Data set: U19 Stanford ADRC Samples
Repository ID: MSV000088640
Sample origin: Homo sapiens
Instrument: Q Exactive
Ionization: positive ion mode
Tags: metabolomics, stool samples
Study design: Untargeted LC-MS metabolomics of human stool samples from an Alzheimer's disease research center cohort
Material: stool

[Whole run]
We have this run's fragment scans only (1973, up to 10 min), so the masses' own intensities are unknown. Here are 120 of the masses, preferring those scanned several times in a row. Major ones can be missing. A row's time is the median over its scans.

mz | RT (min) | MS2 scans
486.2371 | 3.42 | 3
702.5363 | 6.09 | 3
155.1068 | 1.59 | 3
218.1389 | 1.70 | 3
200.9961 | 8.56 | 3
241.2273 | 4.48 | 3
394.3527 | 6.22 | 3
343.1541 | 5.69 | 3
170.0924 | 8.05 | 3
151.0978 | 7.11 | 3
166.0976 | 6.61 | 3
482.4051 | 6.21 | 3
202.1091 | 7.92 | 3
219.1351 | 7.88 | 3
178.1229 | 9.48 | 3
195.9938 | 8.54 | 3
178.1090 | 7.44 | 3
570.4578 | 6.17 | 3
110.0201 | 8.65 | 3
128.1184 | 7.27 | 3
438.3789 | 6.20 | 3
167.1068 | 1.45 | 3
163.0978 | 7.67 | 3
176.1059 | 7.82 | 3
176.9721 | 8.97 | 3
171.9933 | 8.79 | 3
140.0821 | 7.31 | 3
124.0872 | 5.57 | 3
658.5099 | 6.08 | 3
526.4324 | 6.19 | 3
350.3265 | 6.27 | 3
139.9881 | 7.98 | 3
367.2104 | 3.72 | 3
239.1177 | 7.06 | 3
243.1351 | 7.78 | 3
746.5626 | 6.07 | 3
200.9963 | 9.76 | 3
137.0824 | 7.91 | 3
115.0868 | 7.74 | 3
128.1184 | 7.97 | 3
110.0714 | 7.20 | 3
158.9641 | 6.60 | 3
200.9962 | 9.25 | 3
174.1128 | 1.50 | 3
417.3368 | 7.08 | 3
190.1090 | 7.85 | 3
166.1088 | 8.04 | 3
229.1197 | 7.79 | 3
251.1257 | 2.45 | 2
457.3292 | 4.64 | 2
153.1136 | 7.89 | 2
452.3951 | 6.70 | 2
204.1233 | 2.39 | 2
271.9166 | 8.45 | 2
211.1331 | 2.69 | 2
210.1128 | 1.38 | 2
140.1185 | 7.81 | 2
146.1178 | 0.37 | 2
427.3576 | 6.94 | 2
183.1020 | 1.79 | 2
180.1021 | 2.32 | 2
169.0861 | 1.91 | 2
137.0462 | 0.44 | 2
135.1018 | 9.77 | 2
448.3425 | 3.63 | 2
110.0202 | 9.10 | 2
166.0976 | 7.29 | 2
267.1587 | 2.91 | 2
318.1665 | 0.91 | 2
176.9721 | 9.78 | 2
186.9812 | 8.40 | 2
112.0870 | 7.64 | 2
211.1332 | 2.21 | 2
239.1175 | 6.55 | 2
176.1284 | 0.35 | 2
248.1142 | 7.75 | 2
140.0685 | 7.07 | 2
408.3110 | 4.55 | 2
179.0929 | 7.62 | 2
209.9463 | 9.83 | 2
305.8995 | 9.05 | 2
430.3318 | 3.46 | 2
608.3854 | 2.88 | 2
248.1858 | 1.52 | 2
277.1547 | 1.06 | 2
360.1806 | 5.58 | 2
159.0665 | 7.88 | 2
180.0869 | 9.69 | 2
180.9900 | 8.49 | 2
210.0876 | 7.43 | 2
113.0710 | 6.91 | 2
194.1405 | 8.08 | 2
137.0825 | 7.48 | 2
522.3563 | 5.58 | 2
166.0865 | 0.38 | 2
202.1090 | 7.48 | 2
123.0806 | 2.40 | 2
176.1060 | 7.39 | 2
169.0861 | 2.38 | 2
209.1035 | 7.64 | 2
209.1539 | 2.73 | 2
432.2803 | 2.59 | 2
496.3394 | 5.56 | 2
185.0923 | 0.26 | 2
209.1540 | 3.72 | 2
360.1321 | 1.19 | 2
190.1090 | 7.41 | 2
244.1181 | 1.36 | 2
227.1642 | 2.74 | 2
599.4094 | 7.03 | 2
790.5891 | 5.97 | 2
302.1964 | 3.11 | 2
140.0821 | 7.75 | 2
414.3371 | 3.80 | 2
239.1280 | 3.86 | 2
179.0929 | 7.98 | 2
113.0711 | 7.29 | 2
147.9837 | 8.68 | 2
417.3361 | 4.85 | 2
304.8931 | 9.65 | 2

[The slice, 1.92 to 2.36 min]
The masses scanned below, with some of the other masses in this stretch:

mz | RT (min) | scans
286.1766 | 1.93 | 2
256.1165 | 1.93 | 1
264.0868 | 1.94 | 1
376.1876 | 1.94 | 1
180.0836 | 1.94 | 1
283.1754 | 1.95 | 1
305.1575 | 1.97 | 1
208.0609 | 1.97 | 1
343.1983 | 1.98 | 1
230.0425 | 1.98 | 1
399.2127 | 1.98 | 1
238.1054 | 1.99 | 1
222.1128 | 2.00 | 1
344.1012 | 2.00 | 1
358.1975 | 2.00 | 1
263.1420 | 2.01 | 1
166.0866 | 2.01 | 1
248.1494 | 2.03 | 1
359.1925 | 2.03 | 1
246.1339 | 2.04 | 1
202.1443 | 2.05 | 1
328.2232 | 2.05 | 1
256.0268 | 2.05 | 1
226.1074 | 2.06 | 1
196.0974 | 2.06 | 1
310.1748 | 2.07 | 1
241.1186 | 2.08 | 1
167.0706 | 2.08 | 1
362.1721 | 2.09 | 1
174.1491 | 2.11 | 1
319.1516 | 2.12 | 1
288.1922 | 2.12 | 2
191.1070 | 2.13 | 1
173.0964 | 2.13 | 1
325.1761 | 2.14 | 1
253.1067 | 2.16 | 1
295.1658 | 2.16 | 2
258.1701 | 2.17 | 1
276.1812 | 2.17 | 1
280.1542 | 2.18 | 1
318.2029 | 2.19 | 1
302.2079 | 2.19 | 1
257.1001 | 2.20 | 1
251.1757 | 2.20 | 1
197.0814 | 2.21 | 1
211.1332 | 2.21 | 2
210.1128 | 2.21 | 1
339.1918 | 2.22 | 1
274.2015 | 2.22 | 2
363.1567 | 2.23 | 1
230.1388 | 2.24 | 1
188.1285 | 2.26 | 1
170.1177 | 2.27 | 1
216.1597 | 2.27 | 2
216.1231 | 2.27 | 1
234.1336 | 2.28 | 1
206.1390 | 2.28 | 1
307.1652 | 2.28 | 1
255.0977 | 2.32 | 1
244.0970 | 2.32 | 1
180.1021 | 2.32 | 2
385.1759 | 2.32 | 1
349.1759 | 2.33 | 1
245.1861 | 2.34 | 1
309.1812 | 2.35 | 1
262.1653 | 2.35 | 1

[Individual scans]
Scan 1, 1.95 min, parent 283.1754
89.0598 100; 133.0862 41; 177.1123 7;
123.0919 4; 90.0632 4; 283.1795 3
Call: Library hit: Hexaethylene glycol; C12H26O7; [M+H]+; OCCOCCOCCOCCOCCOCCO. Class: Organic oxygen compounds > Organooxygen compounds.
Annotated peaks: 177.1123 C8H17O4+ (*CCOCCOCCOCCO); 133.0862 C6H13O3+ (*CCOCCOCCO); 89.0598 C4H9O2+ (*CCOCCO)

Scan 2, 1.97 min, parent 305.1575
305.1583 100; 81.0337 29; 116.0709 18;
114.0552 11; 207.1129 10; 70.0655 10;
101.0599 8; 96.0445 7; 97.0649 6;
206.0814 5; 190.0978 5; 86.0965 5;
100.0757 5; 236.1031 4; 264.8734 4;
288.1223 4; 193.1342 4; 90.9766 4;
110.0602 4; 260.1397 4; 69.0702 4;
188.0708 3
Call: Comes out with scan 1, and together they fit one molecule, C12H26O7, as [M+H]+ there and [M+Na]+ here. Without that clue: Fragments with one fitting formula: 116.0709 C5H10NO2+, 114.0552 C5H8NO2+, 110.0602 C6H8NO+, 101.0599 C5H9O2+, 100.0757 C5H10NO+, 97.0649 C6H9O+, 96.0445 C5H6NO+, 86.0965 C5H12N+, 81.0337 C5H5O+, 70.0655 C4H8N+, 69.0702 C5H9+. Often a marker: 86.0965 (leucine or isoleucine immonium), 70.0655 (proline immonium); isomers are possible. No confident formula. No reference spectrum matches.

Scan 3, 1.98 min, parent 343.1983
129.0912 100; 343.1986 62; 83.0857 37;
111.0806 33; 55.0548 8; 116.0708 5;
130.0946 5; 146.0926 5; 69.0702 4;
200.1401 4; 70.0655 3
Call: Tentative composition C15H27N4O5+. This scan alone may not settle the call.
Annotated peaks: 343.1986 precursor; 146.0926 C5H12N3O2+; 129.0912 C7H13O2+; 116.0708 C5H10NO2+; 111.0806 C7H11O+; 83.0857 C6H11+; 69.0702 C5H9+; 55.0548 C4H7+

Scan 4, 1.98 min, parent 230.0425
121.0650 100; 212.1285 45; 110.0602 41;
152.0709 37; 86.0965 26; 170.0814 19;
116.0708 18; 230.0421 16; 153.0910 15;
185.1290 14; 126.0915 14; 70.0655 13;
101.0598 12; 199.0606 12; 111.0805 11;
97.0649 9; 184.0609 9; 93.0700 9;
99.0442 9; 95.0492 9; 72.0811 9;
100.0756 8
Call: Ion formula C10H9NNaO4+; adduct and structure open. This ion alone may not settle the call.

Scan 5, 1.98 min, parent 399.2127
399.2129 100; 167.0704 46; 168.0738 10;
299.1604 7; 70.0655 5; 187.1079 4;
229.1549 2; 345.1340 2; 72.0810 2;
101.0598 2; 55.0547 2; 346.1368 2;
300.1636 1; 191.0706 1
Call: Fragments with one fitting formula: 70.0655 C4H8N+. Formula candidates: C19H31N2O7+, score 0.45. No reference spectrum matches.

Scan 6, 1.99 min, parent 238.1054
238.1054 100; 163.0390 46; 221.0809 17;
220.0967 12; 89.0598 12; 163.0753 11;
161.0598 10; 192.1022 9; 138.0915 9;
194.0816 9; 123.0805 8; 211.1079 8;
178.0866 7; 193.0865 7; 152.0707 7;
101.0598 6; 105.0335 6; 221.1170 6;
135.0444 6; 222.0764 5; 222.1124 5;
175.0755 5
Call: Ion formula C10H17NNaO4+; adduct and structure open. This ion alone may not settle the call.

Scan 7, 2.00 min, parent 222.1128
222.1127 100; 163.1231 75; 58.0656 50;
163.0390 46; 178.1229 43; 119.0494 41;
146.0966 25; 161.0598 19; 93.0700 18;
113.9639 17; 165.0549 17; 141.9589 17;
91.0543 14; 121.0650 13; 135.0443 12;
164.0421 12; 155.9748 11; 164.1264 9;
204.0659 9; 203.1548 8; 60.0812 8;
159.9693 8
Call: Tentative composition C12H16NO3+.
Annotated peaks: 222.1127 precursor; 178.1229 C11H16NO+ loss of CO2; 165.0549 C9H9O3+ loss of C3H7N; 163.0390 C9H7O3+ loss of C3H9N; 161.0598 C10H9O2+ loss of C2H7NO; 146.0966 C10H12N+ loss of C2H4O3; 135.0443 C8H7O2+ loss of C4H9NO; 121.0650 C8H9O+; 119.0494 C8H7O+; 93.0700 C7H9+; 91.0543 C7H7+; 60.0812 C3H10N+; 58.0656 C3H8N+

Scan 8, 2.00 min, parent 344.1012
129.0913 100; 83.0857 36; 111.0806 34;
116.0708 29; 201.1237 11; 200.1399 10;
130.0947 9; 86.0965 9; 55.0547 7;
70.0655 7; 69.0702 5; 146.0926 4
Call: Fragments with one fitting formula: 129.0913 C7H13O2+, 116.0708 C5H10NO2+, 111.0806 C7H11O+, 86.0965 C5H12N+, 83.0857 C6H11+, 70.0655 C4H8N+, 55.0547 C4H7+. Formula candidates: C14H19ClN3O5+, score 0.31. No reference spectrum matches.

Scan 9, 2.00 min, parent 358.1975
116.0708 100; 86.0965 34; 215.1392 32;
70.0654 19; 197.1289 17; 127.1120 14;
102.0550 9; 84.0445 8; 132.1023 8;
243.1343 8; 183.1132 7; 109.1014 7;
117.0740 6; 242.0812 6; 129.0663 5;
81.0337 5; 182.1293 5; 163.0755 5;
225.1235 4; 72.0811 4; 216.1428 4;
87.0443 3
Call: Tentatively Glu-Ile-Pro, CCC(C)C(NC(=O)C(N)CCC(=O)O)C(=O)N1CCCC1C(=O)O or a related isomer (C16H27N3O6, [M+H]+). Class: Carboxylic acids and derivatives.
Annotated peaks: 243.1343 C11H19N2O4+; 225.1235 C11H17N2O3+; 215.1392 C10H19N2O3+; 197.1289 C10H17N2O2+; 183.1132 C9H15N2O2+; 182.1293 C9H16N3O+; 163.0755 C10H11O2+; 132.1023 C6H14NO2+; 129.0663 C5H9N2O2+; 127.1120 C8H15O+; 116.0708 C5H10NO2+; 109.1014 C8H13+; 102.0550 C4H8NO2+; 86.0965 C5H12N+; 84.0445 C4H6NO+; 81.0337 C5H5O+; 72.0811 C4H10N+; 70.0654 C4H8N+
Possible structures for C16H27N3O6 [M+H]+ (probability): Glu-Ile-Pro, CCC(C)C(NC(=O)C(N)CCC(=O)O)C(=O)N1CCCC1C(=O)O 0.24; Glu-Leu-Pro, CC(C)CC(NC(=O)C(N)CCC(=O)O)C(=O)N1CCCC1C(=O)O 0.11; not listed 0.65

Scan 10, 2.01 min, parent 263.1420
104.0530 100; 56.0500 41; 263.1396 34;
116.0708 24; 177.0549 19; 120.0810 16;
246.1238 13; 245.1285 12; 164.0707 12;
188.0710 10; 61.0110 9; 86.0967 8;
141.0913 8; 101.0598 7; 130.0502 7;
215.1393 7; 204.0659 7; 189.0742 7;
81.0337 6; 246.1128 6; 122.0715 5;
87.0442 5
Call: Ion C11H23N2O3S+, likely [M+H]+ of C11H22N2O3S; structure open. Class: Carboxylic acids and derivatives.
Annotated peaks: 263.1396 precursor; 215.1393 C10H19N2O3+ loss of CH4S; 141.0913 C8H13O2+; 130.0502 C5H8NO3+; 120.0810 C8H10N+; 116.0708 C5H10NO2+; 104.0530 C4H10NS+; 101.0598 C5H9O2+; 87.0442 C4H7O2+; 86.0967 C5H12N+; 81.0337 C5H5O+; 61.0110 C2H5S+; 56.0500 C3H6N+
Possible structures for C11H22N2O3S [M+H]+ (probability): Met-Leu, CSCCC(N)C(=O)NC(CC(C)C)C(=O)O 0.20; methionylisoleucine, CCC(C)C(NC(=O)C(N)CCSC)C(=O)O 0.17; not listed 0.63

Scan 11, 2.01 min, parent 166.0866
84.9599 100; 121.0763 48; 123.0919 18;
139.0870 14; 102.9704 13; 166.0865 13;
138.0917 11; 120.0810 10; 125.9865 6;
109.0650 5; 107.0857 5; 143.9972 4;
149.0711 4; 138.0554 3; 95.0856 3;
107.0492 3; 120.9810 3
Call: Ion formula C9H12NO2+; adduct and structure open. Some main peaks are unassigned, so the spectrum may be mixed.

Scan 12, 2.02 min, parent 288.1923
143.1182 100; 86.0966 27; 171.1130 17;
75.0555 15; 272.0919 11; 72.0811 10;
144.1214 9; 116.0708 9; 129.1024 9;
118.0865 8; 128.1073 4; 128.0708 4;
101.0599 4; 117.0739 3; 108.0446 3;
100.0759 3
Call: Ion C13H26N3O4+, likely [M+H]+ of C13H25N3O4; structure open.
Annotated peaks: 171.1130 C8H15N2O2+; 143.1182 C7H15N2O+; 129.1024 C6H13N2O+; 128.1073 C7H14NO+; 118.0865 C5H12NO2+; 116.0708 C5H10NO2+; 86.0966 C5H12N+; 75.0555 C2H7N2O+; 72.0811 C4H10N+
Possible structures for C13H25N3O4 [M+H]+ (probability): Gly-Ile-Val, CCC(C)C(NC(=O)CN)C(=O)NC(C(=O)O)C(C)C 0.23; Gly-Leu-Val, CC(C)CC(NC(=O)CN)C(=O)NC(C(=O)O)C(C)C 0.07; not listed 0.70

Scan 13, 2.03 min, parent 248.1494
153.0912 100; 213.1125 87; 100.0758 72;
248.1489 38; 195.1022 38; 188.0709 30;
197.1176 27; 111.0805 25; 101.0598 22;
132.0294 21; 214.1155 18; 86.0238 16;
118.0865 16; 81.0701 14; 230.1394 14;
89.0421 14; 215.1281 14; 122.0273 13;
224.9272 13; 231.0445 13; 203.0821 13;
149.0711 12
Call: Ion formula C11H22NO5+; adduct and structure open.
Annotated peaks: 248.1489 precursor; 230.1394 C11H20NO4+ loss of H2O; 213.1125 C11H17O4+ loss of H2O + NH3; 195.1022 C11H15O3+ loss of 2 H2O + NH3; 153.0912 C9H13O2+; 132.0294 C4H6NO4+; 118.0865 C5H12NO2+; 111.0805 C7H11O+; 101.0598 C5H9O2+; 100.0758 C5H10NO+; 86.0238 C3H4NO2+; 81.0701 C6H9+

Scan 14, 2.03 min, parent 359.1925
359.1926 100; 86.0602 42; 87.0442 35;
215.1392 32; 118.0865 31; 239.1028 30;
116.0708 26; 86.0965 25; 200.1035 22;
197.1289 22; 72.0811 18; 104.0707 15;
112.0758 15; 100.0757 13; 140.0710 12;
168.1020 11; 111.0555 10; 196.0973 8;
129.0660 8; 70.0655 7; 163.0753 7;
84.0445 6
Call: Tentative composition C15H27N4O6+. This spectrum alone may not be enough to confirm it.
Annotated peaks: 359.1926 precursor; 239.1028 C11H15N2O4+; 215.1392 C10H19N2O3+; 200.1035 C8H14N3O3+; 197.1289 C10H17N2O2+; 196.0973 C10H14NO3+; 168.1020 C9H14NO2+; 163.0753 C10H11O2+; 140.0710 C7H10NO2+; 129.0660 C5H9N2O2+; 118.0865 C5H12NO2+; 116.0708 C5H10NO2+; 112.0758 C6H10NO+; 111.0555 C5H7N2O+; 104.0707 C4H10NO2+; 100.0757 C5H10NO+; 87.0442 C4H7O2+; 86.0965 C5H12N+; 86.0602 C4H8NO+; 84.0445 C4H6NO+; 72.0811 C4H10N+; 70.0655 C4H8N+

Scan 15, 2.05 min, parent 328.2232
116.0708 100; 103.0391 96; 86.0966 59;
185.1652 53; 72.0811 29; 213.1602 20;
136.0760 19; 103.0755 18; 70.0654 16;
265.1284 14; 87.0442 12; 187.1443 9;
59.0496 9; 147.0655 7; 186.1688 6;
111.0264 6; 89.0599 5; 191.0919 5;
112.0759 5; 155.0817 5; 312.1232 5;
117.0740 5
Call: Tentatively Ile-Val-Pro, CCC(C)C(N)C(=O)NC(C(=O)N1CCCC1C(=O)O)C(C)C or a related isomer (C16H29N3O4, [M+H]+).
Annotated peaks: 213.1602 C11H21N2O2+; 187.1443 C9H19N2O2+; 185.1652 C10H21N2O+; 155.0817 C7H11N2O2+; 147.0655 C6H11O4+; 136.0760 C8H10NO+; 116.0708 C5H10NO2+; 112.0759 C6H10NO+; 103.0755 C5H11O2+; 103.0391 C4H7O3+; 87.0442 C4H7O2+; 86.0966 C5H12N+; 72.0811 C4H10N+; 70.0654 C4H8N+; 59.0496 C3H7O+

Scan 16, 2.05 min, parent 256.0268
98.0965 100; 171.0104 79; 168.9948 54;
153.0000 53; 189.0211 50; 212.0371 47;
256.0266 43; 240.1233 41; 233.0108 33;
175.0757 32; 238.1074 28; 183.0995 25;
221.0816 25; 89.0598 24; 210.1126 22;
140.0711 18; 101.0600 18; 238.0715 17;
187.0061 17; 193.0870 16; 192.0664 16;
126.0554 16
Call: Neutral losses: CO2 to 212.0371. Fragments with one fitting formula: 126.0554 C6H8NO2+. No confident formula. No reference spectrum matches.

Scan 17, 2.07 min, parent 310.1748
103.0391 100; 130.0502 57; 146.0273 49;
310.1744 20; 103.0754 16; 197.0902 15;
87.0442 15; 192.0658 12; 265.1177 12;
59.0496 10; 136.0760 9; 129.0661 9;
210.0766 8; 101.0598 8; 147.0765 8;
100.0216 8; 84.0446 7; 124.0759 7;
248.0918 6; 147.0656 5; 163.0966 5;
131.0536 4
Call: Comes out with scan 12, and the two masses fit one molecule, C13H25N3O4, as [M+H]+ there and [M+Na]+ here. Without that clue: Tentative composition C15H24N3O4+. This scan alone may not settle the call.
Annotated peaks: 310.1744 precursor; 265.1177 C13H17N2O4+ loss of C2H7N; 210.0766 C10H12NO4+; 192.0658 C10H10NO3+; 163.0966 C7H15O4+; 147.0765 C5H11N2O3+; 147.0656 C6H11O4+; 136.0760 C8H10NO+; 130.0502 C5H8NO3+; 129.0661 C5H9N2O2+; 124.0759 C7H10NO+; 103.0754 C5H11O2+; 103.0391 C4H7O3+; 101.0598 C5H9O2+; 87.0442 C4H7O2+; 84.0446 C4H6NO+; 59.0496 C3H7O+

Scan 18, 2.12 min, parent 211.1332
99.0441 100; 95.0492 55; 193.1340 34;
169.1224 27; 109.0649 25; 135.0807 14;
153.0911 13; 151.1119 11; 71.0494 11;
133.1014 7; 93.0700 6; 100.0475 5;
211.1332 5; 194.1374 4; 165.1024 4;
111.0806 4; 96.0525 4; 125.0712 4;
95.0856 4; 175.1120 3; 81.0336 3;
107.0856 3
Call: Ion formula C12H19O3+; adduct and structure open.
Annotated peaks: 211.1332 precursor; 169.1224 C10H17O2+ loss of C2H2O; 153.0911 C9H13O2+ loss of C3H6O; 151.1119 C10H15O+ loss of C2H4O2; 135.0807 C9H11O+ loss of C3H8O2; 133.1014 C10H13+ loss of C2H6O3; 109.0649 C7H9O+; 99.0441 C5H7O2+; 95.0492 C6H7O+; 93.0700 C7H9+; 71.0494 C4H7O+

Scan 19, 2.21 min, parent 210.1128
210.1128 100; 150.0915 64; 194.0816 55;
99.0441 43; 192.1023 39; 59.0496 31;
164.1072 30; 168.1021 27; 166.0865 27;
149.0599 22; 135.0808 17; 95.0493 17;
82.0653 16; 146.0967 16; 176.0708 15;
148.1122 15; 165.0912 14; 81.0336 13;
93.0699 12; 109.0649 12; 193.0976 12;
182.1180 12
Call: Ion formula C11H16NO3+; adduct and structure open.
Annotated peaks: 210.1128 precursor; 194.0816 C10H12NO3+ loss of CH4; 192.1023 C11H14NO2+ loss of H2O; 182.1180 C10H16NO2+ loss of CO; 176.0708 C10H10NO2+; 168.1021 C9H14NO2+ loss of C2H2O; 166.0865 C9H12NO2+ loss of C2H4O; 165.0912 C10H13O2+ loss of CH3NO; 164.1072 C10H14NO+ loss of CH2O2; 150.0915 C9H12NO+ loss of C2H4O2; 149.0599 C9H9O2+ loss of C2H7NO; 148.1122 C10H14N+ loss of CH2O3; 146.0967 C10H12N+ loss of CH2O2 + H2O; 135.0808 C9H11O+ loss of C2H5NO2; 109.0649 C7H9O+; 99.0441 C5H7O2+; 95.0493 C6H7O+; 93.0699 C7H9+; 82.0653 C5H8N+; 81.0336 C5H5O+; 59.0496 C3H7O+

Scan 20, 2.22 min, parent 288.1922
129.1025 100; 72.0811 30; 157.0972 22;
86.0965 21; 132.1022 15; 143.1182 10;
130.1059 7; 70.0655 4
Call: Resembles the [M+H]+ spectrum of ValylIsoleucine (CCC(C)C(NC(=O)C(N)C(C)C)C(=O)O, m/z 231.1703); the precursor differs by +C2H3NO. So [M+H]+ of C13H25N3O4. The formula is firmer than the structure.
Annotated peaks: 143.1182 C7H15N2O+; 132.1022 C6H14NO2+; 129.1025 C6H13N2O+; 86.0965 C5H12N+; 72.0811 C4H10N+; 70.0655 C4H8N+

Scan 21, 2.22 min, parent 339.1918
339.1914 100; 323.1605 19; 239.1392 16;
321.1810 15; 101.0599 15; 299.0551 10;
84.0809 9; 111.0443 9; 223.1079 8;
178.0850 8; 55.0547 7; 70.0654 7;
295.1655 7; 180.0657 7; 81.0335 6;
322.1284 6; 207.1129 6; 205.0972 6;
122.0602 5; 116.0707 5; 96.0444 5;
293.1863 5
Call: Tentative composition C17H27N2O5+.
Annotated peaks: 339.1914 precursor; 323.1605 C16H23N2O5+ loss of CH4; 321.1810 C17H25N2O4+ loss of H2O; 295.1655 C15H23N2O4+ loss of C2H4O; 293.1863 C16H25N2O3+ loss of CH2O2; 239.1392 C12H19N2O3+; 223.1079 C11H15N2O3+; 207.1129 C11H15N2O2+; 205.0972 C11H13N2O2+; 180.0657 C9H10NO3+; 122.0602 C7H8NO+; 116.0707 C5H10NO2+; 111.0443 C6H7O2+; 101.0599 C5H9O2+; 96.0444 C5H6NO+; 84.0809 C5H10N+; 81.0335 C5H5O+; 70.0654 C4H8N+; 55.0547 C4H7+

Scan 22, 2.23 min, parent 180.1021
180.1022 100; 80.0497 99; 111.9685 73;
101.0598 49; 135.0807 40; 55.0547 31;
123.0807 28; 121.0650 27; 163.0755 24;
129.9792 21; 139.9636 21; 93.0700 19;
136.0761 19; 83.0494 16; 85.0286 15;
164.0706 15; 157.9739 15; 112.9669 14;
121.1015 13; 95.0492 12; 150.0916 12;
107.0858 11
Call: Ion formula C10H14NO2+; adduct and structure open. May be an in-source fragment.
Annotated peaks: 180.1022 precursor; 164.0706 C9H10NO2+ loss of CH4; 163.0755 C10H11O2+ loss of NH3; 150.0916 C9H12NO+ loss of CH2O; 136.0761 C8H10NO+ loss of C2H4O; 135.0807 C9H11O+ loss of CH3NO; 123.0807 C8H11O+ loss of C2H3NO; 121.1015 C9H13+ loss of CHNO2; 121.0650 C8H9O+ loss of C2H5NO; 107.0858 C8H11+ loss of C2H3NO2; 101.0598 C5H9O2+ loss of C5H5N; 95.0492 C6H7O+ loss of C4H7NO; 93.0700 C7H9+ loss of C3H5NO2; 85.0286 C4H5O2+ loss of C6H9N; 83.0494 C5H7O+ loss of C5H7NO; 80.0497 C5H6N+; 55.0547 C4H7+

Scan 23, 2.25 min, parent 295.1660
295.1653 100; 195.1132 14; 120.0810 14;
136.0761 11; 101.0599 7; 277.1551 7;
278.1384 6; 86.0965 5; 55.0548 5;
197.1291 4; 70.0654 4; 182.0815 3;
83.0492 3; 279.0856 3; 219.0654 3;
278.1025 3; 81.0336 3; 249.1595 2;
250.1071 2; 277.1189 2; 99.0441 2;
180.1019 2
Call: Tentative composition C15H23N2O4+.
Annotated peaks: 295.1653 precursor; 278.1384 C15H20NO4+ loss of NH3; 277.1551 C15H21N2O3+ loss of H2O; 250.1071 C13H16NO4+ loss of C2H7N; 249.1595 C14H21N2O2+ loss of CH2O2; 197.1291 C10H17N2O2+ loss of C5H6O2; 195.1132 C10H15N2O2+; 182.0815 C9H12NO3+; 180.1019 C10H14NO2+; 136.0761 C8H10NO+; 120.0810 C8H10N+; 101.0599 C5H9O2+; 99.0441 C5H7O2+; 86.0965 C5H12N+; 83.0492 C5H7O+; 81.0336 C5H5O+; 70.0654 C4H8N+; 55.0548 C4H7+

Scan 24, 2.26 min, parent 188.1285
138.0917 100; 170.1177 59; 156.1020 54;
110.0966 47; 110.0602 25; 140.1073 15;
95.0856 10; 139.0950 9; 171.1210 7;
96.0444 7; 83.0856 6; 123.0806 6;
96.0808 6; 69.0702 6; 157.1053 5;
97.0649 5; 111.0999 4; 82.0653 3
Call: Ion C9H18NO3+, likely [M+H]+ of C9H17NO3; structure open.
Annotated peaks: 170.1177 C9H16NO2+ loss of H2O; 156.1020 C8H14NO2+ loss of CH4O; 140.1073 C8H14NO+ loss of CH4O2; 138.0917 C8H12NO+; 123.0806 C8H11O+; 110.0966 C7H12N+ loss of C2H6O3; 110.0602 C6H8NO+; 97.0649 C6H9O+ loss of C3H9NO2; 96.0808 C6H10N+ loss of C3H8O3; 96.0444 C5H6NO+; 95.0856 C7H11+ loss of C2H7NO3; 83.0856 C6H11+; 69.0702 C5H9+

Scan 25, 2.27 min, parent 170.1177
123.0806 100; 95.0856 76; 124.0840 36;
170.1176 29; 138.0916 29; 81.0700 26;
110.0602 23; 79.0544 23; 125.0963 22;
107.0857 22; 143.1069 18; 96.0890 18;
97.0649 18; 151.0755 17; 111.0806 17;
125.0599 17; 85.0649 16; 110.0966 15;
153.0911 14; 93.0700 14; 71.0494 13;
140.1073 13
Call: Elutes with scan 24, and the two masses fit one molecule, C9H17NO3, as [M+H]+ there and [M+H-H2O]+ here. So this ion is probably C9H16NO2+.
Annotated peaks: 170.1176 precursor; 153.0911 C9H13O2+ loss of NH3; 143.1069 C8H15O2+ loss of HCN; 140.1073 C8H14NO+ loss of CH2O; 138.0916 C8H12NO+ loss of CH4O; 125.0963 C8H13O+ loss of CH3NO; 125.0599 C7H9O2+ loss of C2H7N; 123.0806 C8H11O+ loss of CH5NO; 111.0806 C7H11O+ loss of C2H5NO; 110.0966 C7H12N+ loss of C2H4O2; 110.0602 C6H8NO+ loss of C3H8O; 107.0857 C8H11+ loss of CH5NO2; 97.0649 C6H9O+ loss of C3H7NO; 95.0856 C7H11+ loss of C2H5NO2; 93.0700 C7H9+ loss of C2H7NO2; 85.0649 C5H9O+ loss of C4H7NO; 81.0700 C6H9+ loss of C3H7NO2; 79.0544 C6H7+ loss of C3H9NO2; 71.0494 C4H7O+ loss of C5H9NO

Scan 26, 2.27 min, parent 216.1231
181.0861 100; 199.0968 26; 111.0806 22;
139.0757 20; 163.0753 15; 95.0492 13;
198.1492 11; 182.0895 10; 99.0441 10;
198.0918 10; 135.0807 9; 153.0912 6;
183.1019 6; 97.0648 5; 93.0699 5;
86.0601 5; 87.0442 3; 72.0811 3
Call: Ion formula C10H18NO4+; adduct and structure open.
Annotated peaks: 199.0968 C10H15O4+ loss of NH3; 181.0861 C10H13O3+ loss of H2O + NH3; 163.0753 C10H11O2+ loss of 2 H2O + NH3; 153.0912 C9H13O2+ loss of CH5NO2; 139.0757 C8H11O2+ loss of C2H7NO2; 135.0807 C9H11O+; 111.0806 C7H11O+; 99.0441 C5H7O2+; 97.0648 C6H9O+; 95.0492 C6H7O+; 93.0699 C7H9+

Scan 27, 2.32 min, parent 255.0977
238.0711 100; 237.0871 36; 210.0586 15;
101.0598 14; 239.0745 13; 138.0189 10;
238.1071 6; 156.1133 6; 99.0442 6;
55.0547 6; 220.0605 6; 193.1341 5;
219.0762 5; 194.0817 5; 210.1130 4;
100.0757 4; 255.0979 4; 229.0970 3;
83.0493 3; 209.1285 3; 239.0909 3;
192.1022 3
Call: Ion formula C11H15N2O5+; adduct and structure open.
Annotated peaks: 255.0979 precursor; 238.0711 C11H12NO5+ loss of NH3; 237.0871 C11H13N2O4+ loss of H2O; 220.0605 C11H10NO4+ loss of H2O + NH3; 219.0762 C11H11N2O3+ loss of 2 H2O; 194.0817 C10H12NO3+ loss of CH3NO2; 138.0189 C6H4NO3+; 101.0598 C5H9O2+; 100.0757 C5H10NO+; 99.0442 C5H7O2+; 55.0547 C4H7+

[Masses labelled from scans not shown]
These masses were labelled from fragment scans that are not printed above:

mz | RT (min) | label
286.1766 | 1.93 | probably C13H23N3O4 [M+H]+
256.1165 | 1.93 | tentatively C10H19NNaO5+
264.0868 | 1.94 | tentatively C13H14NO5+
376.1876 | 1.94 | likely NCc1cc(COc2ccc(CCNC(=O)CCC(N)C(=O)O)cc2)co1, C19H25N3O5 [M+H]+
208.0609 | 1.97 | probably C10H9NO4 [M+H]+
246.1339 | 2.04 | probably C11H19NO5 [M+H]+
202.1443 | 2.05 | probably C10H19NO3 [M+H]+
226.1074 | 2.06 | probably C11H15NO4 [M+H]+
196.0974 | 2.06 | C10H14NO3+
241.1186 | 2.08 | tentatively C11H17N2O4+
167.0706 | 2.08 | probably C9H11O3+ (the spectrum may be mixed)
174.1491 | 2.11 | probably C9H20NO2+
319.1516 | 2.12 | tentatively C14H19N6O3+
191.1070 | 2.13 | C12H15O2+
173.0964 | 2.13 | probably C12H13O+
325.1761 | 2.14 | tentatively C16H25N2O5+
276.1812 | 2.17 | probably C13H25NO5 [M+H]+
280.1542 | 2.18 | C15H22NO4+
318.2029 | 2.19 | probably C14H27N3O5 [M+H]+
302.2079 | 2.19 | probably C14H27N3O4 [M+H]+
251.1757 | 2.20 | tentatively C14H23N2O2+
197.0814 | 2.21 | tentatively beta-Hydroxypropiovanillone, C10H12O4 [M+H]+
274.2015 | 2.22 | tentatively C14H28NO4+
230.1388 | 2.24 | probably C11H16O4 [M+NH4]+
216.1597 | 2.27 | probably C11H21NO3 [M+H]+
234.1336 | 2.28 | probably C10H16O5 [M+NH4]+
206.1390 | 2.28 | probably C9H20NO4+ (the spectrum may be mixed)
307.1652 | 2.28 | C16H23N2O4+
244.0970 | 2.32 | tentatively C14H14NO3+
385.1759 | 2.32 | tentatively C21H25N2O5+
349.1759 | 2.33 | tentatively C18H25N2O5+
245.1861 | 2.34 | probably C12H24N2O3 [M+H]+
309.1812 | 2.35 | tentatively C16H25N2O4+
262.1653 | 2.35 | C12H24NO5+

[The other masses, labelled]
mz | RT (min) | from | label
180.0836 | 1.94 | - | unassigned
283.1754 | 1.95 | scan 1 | putatively Hexaethylene glycol, C12H26O7 [M+H]+, usually a lab contaminant
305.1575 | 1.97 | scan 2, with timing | probably [M+Na]+ of the molecule that gives 283.1754 (putatively Hexaethylene glycol), usually a lab contaminant
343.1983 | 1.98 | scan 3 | tentatively C15H27N4O5+
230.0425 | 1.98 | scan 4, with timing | probably [M+Na]+ of the molecule that gives 208.0609 (C10H9NO4)
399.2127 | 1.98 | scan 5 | unassigned
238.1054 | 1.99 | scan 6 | probably C10H17NNaO4+
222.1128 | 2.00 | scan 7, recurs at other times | tentatively C12H16NO3+ (perhaps background, or a peak's tail)
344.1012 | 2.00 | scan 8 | unassigned
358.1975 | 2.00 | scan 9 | tentatively Glu-Ile-Pro or an isomer, C16H27N3O6 [M+H]+
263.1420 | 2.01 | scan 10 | probably C11H22N2O3S [M+H]+
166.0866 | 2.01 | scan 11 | probably C9H12NO2+ (the spectrum may be mixed)
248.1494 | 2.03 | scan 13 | C11H22NO5+
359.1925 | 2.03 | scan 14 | tentatively C15H27N4O6+
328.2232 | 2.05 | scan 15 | tentatively Ile-Val-Pro or an isomer, C16H29N3O4 [M+H]+
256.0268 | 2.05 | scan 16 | unassigned
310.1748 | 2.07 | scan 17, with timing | tentatively C15H24N3O4+, though it may just be [M+Na]+ of the molecule that gives 288.1922 (C13H25N3O4)
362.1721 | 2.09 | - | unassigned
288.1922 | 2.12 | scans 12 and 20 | probably C13H25N3O4 [M+H]+
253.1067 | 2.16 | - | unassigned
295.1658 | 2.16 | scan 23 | tentatively C15H23N2O4+
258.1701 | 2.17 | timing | probably [M+H-H2O]+ of the molecule that gives 276.1812 (C13H25NO5)
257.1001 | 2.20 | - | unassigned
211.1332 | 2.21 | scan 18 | C12H19O3+
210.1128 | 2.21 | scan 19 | C11H16NO3+
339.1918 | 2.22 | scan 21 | tentatively C17H27N2O5+
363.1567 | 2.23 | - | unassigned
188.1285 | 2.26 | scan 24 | probably C9H17NO3 [M+H]+
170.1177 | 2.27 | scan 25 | C9H16NO2+
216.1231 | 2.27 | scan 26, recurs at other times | C10H18NO4+ (perhaps background, or a peak's tail)
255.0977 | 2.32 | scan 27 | C11H15N2O5+
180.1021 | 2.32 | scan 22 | C10H14NO2+

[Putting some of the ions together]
- At 1.95 min, 2 masses probably come from one molecule, putatively Hexaethylene glycol (C12H26O7), usually a lab contaminant: 283.1754 [M+H]+ and 305.1575 [M+Na]+.
- At 1.97 min, 2 masses probably come from one molecule, C10H9NO4: 208.0609 [M+H]+ and 230.0425 [M+Na]+.
- At 2.17 min, 2 masses probably come from one molecule, C13H25NO5: 276.1812 [M+H]+ and 258.1701 [M+H-H2O]+.